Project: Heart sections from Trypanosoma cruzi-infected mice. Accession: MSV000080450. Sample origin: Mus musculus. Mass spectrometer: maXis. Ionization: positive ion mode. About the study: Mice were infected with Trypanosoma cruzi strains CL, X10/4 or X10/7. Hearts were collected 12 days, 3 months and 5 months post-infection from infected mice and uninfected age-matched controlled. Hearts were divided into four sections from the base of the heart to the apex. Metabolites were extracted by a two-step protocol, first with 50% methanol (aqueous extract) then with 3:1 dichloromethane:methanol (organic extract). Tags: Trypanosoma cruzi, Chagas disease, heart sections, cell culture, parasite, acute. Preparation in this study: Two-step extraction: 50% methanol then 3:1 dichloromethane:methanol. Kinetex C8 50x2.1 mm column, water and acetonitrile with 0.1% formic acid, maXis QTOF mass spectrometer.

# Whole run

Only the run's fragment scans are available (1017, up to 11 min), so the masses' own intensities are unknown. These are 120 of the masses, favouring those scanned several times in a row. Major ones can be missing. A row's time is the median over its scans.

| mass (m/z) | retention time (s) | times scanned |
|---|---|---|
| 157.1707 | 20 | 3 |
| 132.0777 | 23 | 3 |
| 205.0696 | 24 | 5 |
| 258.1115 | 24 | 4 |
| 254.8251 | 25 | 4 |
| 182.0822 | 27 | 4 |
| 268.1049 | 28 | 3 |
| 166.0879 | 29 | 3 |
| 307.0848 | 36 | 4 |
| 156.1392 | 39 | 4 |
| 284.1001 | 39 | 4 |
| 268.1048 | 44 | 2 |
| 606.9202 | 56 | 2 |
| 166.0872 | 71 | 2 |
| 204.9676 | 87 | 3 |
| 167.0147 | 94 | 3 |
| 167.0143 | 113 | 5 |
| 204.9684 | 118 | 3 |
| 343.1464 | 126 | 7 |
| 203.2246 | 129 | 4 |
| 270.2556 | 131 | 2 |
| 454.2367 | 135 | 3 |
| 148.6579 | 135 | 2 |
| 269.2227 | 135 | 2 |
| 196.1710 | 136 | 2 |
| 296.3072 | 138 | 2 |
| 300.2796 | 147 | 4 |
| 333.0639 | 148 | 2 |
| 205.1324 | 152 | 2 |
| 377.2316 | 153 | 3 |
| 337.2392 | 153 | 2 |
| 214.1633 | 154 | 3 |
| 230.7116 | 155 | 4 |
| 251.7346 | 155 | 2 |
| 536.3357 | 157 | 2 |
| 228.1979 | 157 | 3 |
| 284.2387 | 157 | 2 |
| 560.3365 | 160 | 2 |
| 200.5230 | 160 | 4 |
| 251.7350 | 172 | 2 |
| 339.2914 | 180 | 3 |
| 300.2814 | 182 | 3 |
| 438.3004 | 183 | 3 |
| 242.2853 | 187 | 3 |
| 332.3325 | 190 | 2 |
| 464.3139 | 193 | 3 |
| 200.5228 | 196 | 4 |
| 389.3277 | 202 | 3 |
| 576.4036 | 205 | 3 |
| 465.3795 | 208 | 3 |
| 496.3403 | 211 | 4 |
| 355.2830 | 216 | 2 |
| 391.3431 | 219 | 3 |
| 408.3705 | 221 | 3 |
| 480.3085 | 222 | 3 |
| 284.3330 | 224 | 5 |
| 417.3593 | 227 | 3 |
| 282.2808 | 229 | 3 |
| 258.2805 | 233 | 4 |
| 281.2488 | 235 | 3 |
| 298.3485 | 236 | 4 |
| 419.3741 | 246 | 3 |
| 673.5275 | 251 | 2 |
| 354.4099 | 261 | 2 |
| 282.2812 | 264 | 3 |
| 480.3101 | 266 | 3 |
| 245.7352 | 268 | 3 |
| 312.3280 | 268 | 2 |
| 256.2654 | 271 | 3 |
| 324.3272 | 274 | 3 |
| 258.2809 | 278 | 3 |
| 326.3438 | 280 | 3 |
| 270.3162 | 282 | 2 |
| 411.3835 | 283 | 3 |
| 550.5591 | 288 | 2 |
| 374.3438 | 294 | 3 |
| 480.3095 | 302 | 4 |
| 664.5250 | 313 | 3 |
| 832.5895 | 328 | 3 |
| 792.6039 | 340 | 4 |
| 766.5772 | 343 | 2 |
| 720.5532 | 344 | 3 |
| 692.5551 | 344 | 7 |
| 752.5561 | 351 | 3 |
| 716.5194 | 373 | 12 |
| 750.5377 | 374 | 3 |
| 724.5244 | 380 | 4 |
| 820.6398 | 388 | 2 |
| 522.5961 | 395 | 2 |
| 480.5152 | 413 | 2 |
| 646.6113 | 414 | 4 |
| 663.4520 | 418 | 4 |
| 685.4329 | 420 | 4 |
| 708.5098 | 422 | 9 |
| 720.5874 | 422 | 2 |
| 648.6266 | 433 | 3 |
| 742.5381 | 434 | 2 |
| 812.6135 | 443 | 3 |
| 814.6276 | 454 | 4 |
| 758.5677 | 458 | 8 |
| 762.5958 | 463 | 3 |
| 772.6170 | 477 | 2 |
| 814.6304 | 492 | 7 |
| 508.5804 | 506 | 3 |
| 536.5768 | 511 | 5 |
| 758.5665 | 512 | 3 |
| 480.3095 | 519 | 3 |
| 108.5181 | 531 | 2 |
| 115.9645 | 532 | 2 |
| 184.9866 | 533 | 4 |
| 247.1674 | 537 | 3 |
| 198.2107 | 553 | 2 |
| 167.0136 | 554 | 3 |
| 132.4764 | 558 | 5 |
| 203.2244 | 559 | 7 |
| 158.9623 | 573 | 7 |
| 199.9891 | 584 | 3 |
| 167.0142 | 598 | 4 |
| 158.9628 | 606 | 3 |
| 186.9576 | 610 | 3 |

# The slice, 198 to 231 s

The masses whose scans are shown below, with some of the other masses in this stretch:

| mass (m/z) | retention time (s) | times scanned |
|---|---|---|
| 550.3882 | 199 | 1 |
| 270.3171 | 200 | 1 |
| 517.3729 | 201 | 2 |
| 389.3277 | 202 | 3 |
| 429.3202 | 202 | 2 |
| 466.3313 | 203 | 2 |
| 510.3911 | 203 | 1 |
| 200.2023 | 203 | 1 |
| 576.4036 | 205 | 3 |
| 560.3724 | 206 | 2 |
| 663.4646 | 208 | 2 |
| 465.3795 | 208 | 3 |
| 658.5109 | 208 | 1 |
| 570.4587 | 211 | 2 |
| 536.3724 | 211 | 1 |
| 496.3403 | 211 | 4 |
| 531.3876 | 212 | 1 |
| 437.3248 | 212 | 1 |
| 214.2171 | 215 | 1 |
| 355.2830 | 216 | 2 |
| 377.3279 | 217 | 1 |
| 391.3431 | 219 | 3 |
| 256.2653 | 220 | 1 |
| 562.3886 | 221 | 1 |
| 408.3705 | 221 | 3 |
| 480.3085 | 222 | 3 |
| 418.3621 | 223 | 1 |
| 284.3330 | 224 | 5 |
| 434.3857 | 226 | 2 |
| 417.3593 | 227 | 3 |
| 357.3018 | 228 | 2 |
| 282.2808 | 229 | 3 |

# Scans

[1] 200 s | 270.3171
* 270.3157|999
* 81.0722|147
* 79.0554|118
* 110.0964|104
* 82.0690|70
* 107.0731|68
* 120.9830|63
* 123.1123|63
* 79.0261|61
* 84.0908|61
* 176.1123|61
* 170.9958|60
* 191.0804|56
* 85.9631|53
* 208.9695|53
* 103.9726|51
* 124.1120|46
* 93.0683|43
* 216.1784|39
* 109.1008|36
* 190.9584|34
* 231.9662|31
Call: Ion formula probably C18H40N+. A better scan would help confirm this.

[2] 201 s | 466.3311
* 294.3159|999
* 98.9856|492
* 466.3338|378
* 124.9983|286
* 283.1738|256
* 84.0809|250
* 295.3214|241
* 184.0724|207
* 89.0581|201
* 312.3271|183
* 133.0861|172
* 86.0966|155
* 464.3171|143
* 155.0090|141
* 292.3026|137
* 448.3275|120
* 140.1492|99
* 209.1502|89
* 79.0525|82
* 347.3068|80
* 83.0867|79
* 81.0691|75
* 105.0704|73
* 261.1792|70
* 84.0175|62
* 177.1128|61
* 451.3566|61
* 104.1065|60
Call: A weak lead: LPE O-18:1, C23H48NO6P, [M+H]+.
Annotated peaks: 466.3338 precursor; 312.3271 C20H42NO+ loss of C3H7O5P; 294.3159 C20H40N+ loss of C3H9O6P; 292.3026 C20H38N+; 155.0090 C3H8O5P+; 105.0704 C8H9+; 104.1065 C5H14NO+; 98.9856 H4O4P+; 86.0966 C5H12N+; 84.0809 C5H10N+; 83.0867 C6H11+; 81.0691 C6H9+; 79.0525 C6H7+

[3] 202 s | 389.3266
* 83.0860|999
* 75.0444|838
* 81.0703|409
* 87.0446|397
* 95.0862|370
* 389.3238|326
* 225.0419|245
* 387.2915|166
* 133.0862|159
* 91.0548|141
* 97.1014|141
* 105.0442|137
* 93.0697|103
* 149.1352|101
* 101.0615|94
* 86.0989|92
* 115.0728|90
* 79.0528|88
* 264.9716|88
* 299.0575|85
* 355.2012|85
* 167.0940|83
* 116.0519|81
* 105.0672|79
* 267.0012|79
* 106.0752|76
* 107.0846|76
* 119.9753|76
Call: Ion formula probably C22H45O5+. A better scan would help confirm this.
Annotated peaks: 389.3238 precursor; 107.0846 C8H11+; 101.0615 C5H9O2+; 97.1014 C7H13+; 95.0862 C7H11+; 93.0697 C7H9+; 91.0548 C7H7+; 87.0446 C4H7O2+; 83.0860 C6H11+; 81.0703 C6H9+; 79.0528 C6H7+; 75.0444 C3H7O2+

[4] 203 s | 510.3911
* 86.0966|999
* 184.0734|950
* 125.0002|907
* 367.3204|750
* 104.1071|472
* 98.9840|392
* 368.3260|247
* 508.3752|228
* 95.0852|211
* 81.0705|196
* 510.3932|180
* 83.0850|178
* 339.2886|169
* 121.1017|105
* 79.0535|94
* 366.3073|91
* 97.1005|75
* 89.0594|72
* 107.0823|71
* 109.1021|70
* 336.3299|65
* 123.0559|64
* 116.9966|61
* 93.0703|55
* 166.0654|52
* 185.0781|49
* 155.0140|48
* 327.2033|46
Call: C26H57NO6P+; most likely C26H56NO6P as [M+H]+. No structure assigned. Likely class: Glycerophospholipids.
Annotated peaks: 510.3932 precursor; 367.3204 C23H43O3+; 121.1017 C9H13+; 109.1021 C8H13+; 104.1071 C5H14NO+; 98.9840 H4O4P+; 97.1005 C7H13+; 95.0852 C7H11+; 93.0703 C7H9+; 86.0966 C5H12N+; 83.0850 C6H11+; 81.0705 C6H9+; 79.0535 C6H7+

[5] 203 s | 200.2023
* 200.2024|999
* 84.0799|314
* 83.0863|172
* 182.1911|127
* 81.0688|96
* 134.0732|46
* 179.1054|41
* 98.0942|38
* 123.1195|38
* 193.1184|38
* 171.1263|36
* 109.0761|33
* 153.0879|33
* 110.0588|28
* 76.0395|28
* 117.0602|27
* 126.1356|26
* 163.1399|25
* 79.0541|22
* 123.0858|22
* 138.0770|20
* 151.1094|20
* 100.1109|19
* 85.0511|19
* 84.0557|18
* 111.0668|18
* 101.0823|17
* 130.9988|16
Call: Ion formula probably C12H26NO+.
Annotated peaks: 200.2024 precursor; 182.1911 C12H24N+ loss of H2O; 100.1109 C6H14N+ loss of C6H12O; 84.0799 C5H10N+ loss of C7H16O; 83.0863 C6H11+ loss of C6H15NO; 81.0688 C6H9+; 79.0541 C6H7+

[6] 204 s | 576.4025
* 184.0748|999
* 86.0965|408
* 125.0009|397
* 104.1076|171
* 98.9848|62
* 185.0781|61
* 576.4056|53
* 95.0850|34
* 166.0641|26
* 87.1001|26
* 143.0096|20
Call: C30H59NO7P+; most likely C30H58NO7P as [M+H]+. No structure assigned. Likely class: Glycerophospholipids.
Annotated peaks: 576.4056 precursor; 104.1076 C5H14NO+; 98.9848 H4O4P+; 86.0965 C5H12N+

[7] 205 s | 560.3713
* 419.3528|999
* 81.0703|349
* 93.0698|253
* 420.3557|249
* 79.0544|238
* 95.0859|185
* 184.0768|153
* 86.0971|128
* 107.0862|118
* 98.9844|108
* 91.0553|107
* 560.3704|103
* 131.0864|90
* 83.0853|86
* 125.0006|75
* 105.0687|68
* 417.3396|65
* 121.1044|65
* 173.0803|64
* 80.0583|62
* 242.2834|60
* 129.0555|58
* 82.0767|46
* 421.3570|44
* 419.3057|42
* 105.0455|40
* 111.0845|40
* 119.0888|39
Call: The ion is C29H55NO7P+. Likely class: Glycerophospholipids.
Annotated peaks: 560.3704 precursor; 419.3528 C27H47O3+ loss of C2H8NO4P; 417.3396 C27H45O3+; 242.2834 C16H36N+; 173.0803 C8H13O4+; 131.0864 C10H11+; 129.0555 C6H9O3+; 107.0862 C8H11+; 105.0687 C8H9+; 98.9844 H4O4P+; 95.0859 C7H11+; 93.0698 C7H9+; 91.0553 C7H7+; 86.0971 C5H12N+; 83.0853 C6H11+; 81.0703 C6H9+; 79.0544 C6H7+

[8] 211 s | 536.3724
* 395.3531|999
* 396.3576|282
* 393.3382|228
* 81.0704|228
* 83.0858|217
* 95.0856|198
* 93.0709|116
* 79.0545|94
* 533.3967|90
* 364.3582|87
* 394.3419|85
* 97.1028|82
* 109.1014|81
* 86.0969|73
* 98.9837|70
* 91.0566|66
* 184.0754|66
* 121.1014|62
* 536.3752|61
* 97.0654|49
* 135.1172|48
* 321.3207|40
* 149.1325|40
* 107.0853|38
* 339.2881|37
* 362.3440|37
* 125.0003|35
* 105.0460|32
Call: The ion is C27H55NO7P+. Likely class: Glycerophospholipids.
Annotated peaks: 536.3752 precursor; 395.3531 C25H47O3+ loss of C2H8NO4P; 393.3382 C25H45O3+; 364.3582 C24H46NO+ loss of C3H9O6P; 135.1172 C10H15+; 121.1014 C9H13+; 109.1014 C8H13+; 98.9837 H4O4P+; 97.1028 C7H13+; 97.0654 C6H9O+; 95.0856 C7H11+; 93.0709 C7H9+; 86.0969 C5H12N+; 83.0858 C6H11+; 81.0704 C6H9+; 79.0545 C6H7+

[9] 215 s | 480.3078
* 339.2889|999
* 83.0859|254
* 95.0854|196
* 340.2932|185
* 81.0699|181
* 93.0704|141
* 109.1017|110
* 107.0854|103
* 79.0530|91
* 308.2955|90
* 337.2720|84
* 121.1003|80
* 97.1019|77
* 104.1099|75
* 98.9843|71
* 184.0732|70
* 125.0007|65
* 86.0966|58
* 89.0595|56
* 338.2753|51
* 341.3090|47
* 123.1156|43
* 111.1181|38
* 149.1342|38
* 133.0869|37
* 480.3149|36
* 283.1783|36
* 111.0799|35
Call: The ion is C23H47NO7P+. Likely class: Glycerophospholipids. A better scan would help confirm this.
Annotated peaks: 480.3149 precursor; 341.3090 C21H41O3+ loss of C2H6NO4P; 339.2889 C21H39O3+ loss of C2H8NO4P; 337.2720 C21H37O3+; 308.2955 C20H38NO+ loss of C3H9O6P; 123.1156 C9H15+; 121.1003 C9H13+; 109.1017 C8H13+; 107.0854 C8H11+; 98.9843 H4O4P+; 97.1019 C7H13+; 95.0854 C7H11+; 93.0704 C7H9+; 89.0595 C4H9O2+; 86.0966 C5H12N+; 83.0859 C6H11+; 81.0699 C6H9+; 79.0530 C6H7+

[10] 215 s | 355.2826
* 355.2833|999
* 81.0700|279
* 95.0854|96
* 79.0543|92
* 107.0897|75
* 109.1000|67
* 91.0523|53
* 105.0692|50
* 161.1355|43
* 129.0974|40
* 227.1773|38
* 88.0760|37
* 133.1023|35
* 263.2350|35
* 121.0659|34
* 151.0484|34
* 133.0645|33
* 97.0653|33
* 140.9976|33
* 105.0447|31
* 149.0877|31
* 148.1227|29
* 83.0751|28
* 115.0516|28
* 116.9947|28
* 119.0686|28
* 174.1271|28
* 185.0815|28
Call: Ion formula probably C21H39O4+. A better scan would help confirm this.
Annotated peaks: 355.2833 precursor; 263.2350 C18H31O+ loss of C3H8O3; 185.0815 C9H13O4+ loss of C12H26; 133.1023 C10H13+; 133.0645 C9H9O+; 121.0659 C8H9O+; 109.1000 C8H13+; 105.0692 C8H9+; 97.0653 C6H9O+; 95.0854 C7H11+; 81.0700 C6H9+; 79.0543 C6H7+

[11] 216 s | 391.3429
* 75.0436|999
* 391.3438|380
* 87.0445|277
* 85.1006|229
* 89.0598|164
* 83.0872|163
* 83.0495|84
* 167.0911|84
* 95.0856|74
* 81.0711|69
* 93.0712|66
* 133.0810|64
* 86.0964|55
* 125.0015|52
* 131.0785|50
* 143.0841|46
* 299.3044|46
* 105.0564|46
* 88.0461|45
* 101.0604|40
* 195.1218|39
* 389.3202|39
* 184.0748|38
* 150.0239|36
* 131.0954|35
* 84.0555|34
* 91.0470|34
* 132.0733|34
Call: Tentatively 3-(3-hexadecoxy-2-hydroxypropoxy)propane-1,2-diol, CCCCCCCCCCCCCCCCOCC(O)COCC(O)CO or a related isomer (C22H46O5, [M+H]+). Likely class: Glycerolipids.
Annotated peaks: 391.3438 precursor; 167.0911 C6H15O5+; 105.0564 C4H9O3+; 101.0604 C5H9O2+; 95.0856 C7H11+; 93.0712 C7H9+; 87.0445 C4H7O2+; 85.1006 C6H13+; 83.0872 C6H11+; 83.0495 C5H7O+; 81.0711 C6H9+; 75.0436 C3H7O2+
Structure candidates for C22H46O5 [M+H]+, most likely first: 3-(3-hexadecoxy-2-hydroxypropoxy)propane-1,2-diol, CCCCCCCCCCCCCCCCOCC(O)COCC(O)CO 27%; CC(C)CCCC(C)CCCC(C)CCCOCC(O)COCC(O)CO 18%; other 55%

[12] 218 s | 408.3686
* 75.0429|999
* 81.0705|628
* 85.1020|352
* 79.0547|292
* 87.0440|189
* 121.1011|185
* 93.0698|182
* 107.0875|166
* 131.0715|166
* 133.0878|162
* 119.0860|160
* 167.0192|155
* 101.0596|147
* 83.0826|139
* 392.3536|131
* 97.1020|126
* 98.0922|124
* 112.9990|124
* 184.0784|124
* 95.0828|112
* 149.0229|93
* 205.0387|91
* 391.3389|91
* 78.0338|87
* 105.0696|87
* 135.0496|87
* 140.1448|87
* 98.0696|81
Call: Comes out with scan 11, and the two masses fit one molecule, C22H46O5, as [M+H]+ there and [M+NH4]+ here. That would make the ion C22H50NO5+.
Annotated peaks: 391.3389 C22H47O5+ loss of NH3; 131.0715 C6H11O3+; 121.1011 C9H13+; 119.0860 C9H11+; 107.0875 C8H11+; 105.0696 C8H9+; 101.0596 C5H9O2+; 97.1020 C7H13+; 93.0698 C7H9+; 87.0440 C4H7O2+; 85.1020 C6H13+; 81.0705 C6H9+; 79.0547 C6H7+; 75.0429 C3H7O2+

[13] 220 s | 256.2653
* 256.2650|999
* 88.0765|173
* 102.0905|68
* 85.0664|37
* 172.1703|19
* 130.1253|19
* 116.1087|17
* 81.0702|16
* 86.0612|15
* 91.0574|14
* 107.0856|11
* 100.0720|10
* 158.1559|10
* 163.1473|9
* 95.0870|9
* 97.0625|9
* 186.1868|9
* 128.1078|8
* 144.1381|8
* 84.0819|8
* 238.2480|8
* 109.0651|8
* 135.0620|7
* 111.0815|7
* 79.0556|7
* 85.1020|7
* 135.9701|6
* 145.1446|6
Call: Tentatively Palmitamide, CCCCCCCCCCCCCCCC(N)=O or a related isomer (C16H33NO, [M+H]+).
Annotated peaks: 256.2650 precursor; 186.1868 C11H24NO+ loss of C5H10; 172.1703 C10H22NO+ loss of C6H12; 158.1559 C9H20NO+ loss of C7H14; 144.1381 C8H18NO+ loss of C8H16; 128.1078 C7H14NO+ loss of C9H20; 116.1087 C6H14NO+ loss of C10H20; 107.0856 C8H11+; 102.0905 C5H12NO+ loss of C11H22; 95.0870 C7H11+; 88.0765 C4H10NO+ loss of C12H24; 86.0612 C4H8NO+ loss of C12H26; 85.0664 C5H9O+ loss of C11H25N; 84.0819 C5H10N+ loss of C11H24O; 81.0702 C6H9+

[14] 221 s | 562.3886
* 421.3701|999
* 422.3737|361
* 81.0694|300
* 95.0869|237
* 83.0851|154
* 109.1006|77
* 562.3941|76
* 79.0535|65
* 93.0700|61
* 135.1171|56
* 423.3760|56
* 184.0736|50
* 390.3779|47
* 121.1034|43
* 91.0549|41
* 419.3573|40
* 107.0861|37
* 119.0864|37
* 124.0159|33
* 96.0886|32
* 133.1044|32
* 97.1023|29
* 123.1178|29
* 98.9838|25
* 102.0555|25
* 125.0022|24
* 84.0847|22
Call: The ion is C29H57NO7P+. Likely class: Glycerophospholipids.
Annotated peaks: 562.3941 precursor; 421.3701 C27H49O3+ loss of C2H8NO4P; 390.3779 C26H48NO+ loss of C3H9O6P; 135.1171 C10H15+; 109.1006 C8H13+; 95.0869 C7H11+; 93.0700 C7H9+; 91.0549 C7H7+; 83.0851 C6H11+; 81.0694 C6H9+; 79.0535 C6H7+

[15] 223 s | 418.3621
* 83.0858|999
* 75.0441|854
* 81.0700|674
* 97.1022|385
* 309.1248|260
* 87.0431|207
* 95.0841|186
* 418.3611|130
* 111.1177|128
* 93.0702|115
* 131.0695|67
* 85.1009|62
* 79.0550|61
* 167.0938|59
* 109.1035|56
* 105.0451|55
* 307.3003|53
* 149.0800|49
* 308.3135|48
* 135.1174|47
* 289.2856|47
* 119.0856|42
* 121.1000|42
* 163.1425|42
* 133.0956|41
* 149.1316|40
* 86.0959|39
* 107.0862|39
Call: C24H49O5+; most likely C24H48O5 as [M+H]+. No structure assigned. What was isolated is the M+1 isotope of that ion.

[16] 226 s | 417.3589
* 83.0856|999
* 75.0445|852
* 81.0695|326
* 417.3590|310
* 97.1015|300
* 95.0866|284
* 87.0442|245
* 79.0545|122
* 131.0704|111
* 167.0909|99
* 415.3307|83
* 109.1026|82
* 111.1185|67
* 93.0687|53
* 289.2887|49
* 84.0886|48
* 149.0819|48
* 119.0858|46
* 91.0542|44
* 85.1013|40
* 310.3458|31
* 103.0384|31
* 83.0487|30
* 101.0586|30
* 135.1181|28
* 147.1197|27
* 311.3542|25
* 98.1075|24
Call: Tentatively CCCCCCCCC=CCCCCCCCCOCC(O)COCC(O)CO or a related isomer (C24H48O5, [M+H]+). Likely class: Glycerolipids.
Annotated peaks: 417.3590 precursor; 289.2887 C21H37+; 167.0909 C6H15O5+; 149.0819 C6H13O4+; 131.0704 C6H11O3+; 119.0858 C9H11+; 111.1185 C8H15+; 109.1026 C8H13+; 97.1015 C7H13+; 95.0866 C7H11+; 93.0687 C7H9+; 91.0542 C7H7+; 87.0442 C4H7O2+; 83.0856 C6H11+; 81.0695 C6H9+; 79.0545 C6H7+; 75.0445 C3H7O2+

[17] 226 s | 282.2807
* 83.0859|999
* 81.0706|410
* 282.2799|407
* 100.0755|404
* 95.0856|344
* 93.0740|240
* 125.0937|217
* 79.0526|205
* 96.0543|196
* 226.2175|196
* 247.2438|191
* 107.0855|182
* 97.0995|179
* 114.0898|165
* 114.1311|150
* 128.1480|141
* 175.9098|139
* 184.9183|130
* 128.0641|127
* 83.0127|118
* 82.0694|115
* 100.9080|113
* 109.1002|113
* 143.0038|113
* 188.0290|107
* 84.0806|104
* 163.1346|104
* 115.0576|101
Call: The ion is C18H36NO+.
Annotated peaks: 282.2799 precursor; 247.2438 C18H31+ loss of H2O + NH3; 226.2175 C14H28NO+ loss of C4H8; 114.0898 C6H12NO+ loss of C12H24; 109.1002 C8H13+ loss of C10H23NO; 107.0855 C8H11+; 100.0755 C5H10NO+ loss of C13H26; 97.0995 C7H13+ loss of C11H23NO; 95.0856 C7H11+ loss of C11H25NO; 84.0806 C5H10N+ loss of C13H26O; 83.0859 C6H11+ loss of C12H25NO; 81.0706 C6H9+; 79.0526 C6H7+

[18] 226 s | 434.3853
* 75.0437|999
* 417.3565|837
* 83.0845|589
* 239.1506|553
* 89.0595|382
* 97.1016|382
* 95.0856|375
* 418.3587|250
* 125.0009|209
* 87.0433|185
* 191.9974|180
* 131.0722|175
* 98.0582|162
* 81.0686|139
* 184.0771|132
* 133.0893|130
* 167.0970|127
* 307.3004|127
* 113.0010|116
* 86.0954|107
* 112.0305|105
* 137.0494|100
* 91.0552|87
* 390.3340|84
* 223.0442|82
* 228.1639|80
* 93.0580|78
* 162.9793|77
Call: Appears at about the same time as scan 16, and together they fit one molecule, C24H48O5, as [M+H]+ there and [M+NH4]+ here. That would make the ion C24H52NO5+.
Annotated peaks: 417.3565 C24H49O5+ loss of NH3; 307.3004 C21H39O+; 131.0722 C6H11O3+; 97.1016 C7H13+; 95.0856 C7H11+; 91.0552 C7H7+; 87.0433 C4H7O2+; 83.0845 C6H11+; 81.0686 C6H9+; 75.0437 C3H7O2+

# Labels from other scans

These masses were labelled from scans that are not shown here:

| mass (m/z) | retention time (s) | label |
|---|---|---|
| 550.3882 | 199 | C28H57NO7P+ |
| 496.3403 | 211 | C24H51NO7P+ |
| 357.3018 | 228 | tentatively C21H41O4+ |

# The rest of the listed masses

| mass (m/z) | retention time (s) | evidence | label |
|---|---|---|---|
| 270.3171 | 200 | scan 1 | tentatively C18H40N+ |
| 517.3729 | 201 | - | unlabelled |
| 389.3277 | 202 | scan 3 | tentatively C22H45O5+ |
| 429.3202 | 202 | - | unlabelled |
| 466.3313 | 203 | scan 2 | tentatively LPE O-18:1, C23H48NO6P [M+H]+ |
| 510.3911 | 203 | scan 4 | probably C26H56NO6P [M+H]+ |
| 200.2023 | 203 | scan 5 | tentatively C12H26NO+ |
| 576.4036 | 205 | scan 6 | probably C30H58NO7P [M+H]+ |
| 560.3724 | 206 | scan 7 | C29H55NO7P+ |
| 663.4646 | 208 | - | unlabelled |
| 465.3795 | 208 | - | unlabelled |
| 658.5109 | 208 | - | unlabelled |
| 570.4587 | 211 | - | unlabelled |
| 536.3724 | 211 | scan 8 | C27H55NO7P+ |
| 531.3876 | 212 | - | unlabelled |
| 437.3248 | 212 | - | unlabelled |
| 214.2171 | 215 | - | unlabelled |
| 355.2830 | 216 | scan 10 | tentatively C21H39O4+ |
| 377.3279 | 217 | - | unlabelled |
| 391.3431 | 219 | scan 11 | tentatively 3-(3-hexadecoxy-2-hydroxypropoxy)propane-1,2-diol or an isomer, C22H46O5 [M+H]+, usually a lab contaminant |
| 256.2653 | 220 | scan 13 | tentatively Palmitamide or an isomer, C16H33NO [M+H]+, usually a lab contaminant |
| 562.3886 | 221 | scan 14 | C29H57NO7P+ |
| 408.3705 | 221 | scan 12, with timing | probably [M+NH4]+ of the molecule that gives 391.3431 (C22H46O5), usually a lab contaminant |
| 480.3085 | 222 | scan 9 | probably C23H47NO7P+ |
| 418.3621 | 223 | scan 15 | perhaps an isotope peak of C24H49O5+ |
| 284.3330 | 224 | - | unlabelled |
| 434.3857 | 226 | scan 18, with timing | probably [M+NH4]+ of the molecule that gives 417.3593 (tentatively CCCCCCCCC=CCCCCCCCCOCC(O)COCC(O)CO or an isomer), usually a lab contaminant |
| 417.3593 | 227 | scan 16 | tentatively CCCCCCCCC=CCCCCCCCCOCC(O)COCC(O)CO or an isomer, C24H48O5 [M+H]+, usually a lab contaminant |
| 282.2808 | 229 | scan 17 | C18H36NO+ |

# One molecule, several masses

- At 219 s, 2 masses probably come from one molecule, tentatively 3-(3-hexadecoxy-2-hydroxypropoxy)propane-1,2-diol or an isomer (C22H46O5), usually a lab contaminant: 391.3431 [M+H]+ and 408.3705 [M+NH4]+.
- At 227 s, 2 masses probably come from one molecule, tentatively CCCCCCCCC=CCCCCCCCCOCC(O)COCC(O)CO or an isomer (C24H48O5), usually a lab contaminant: 417.3593 [M+H]+ and 434.3857 [M+NH4]+.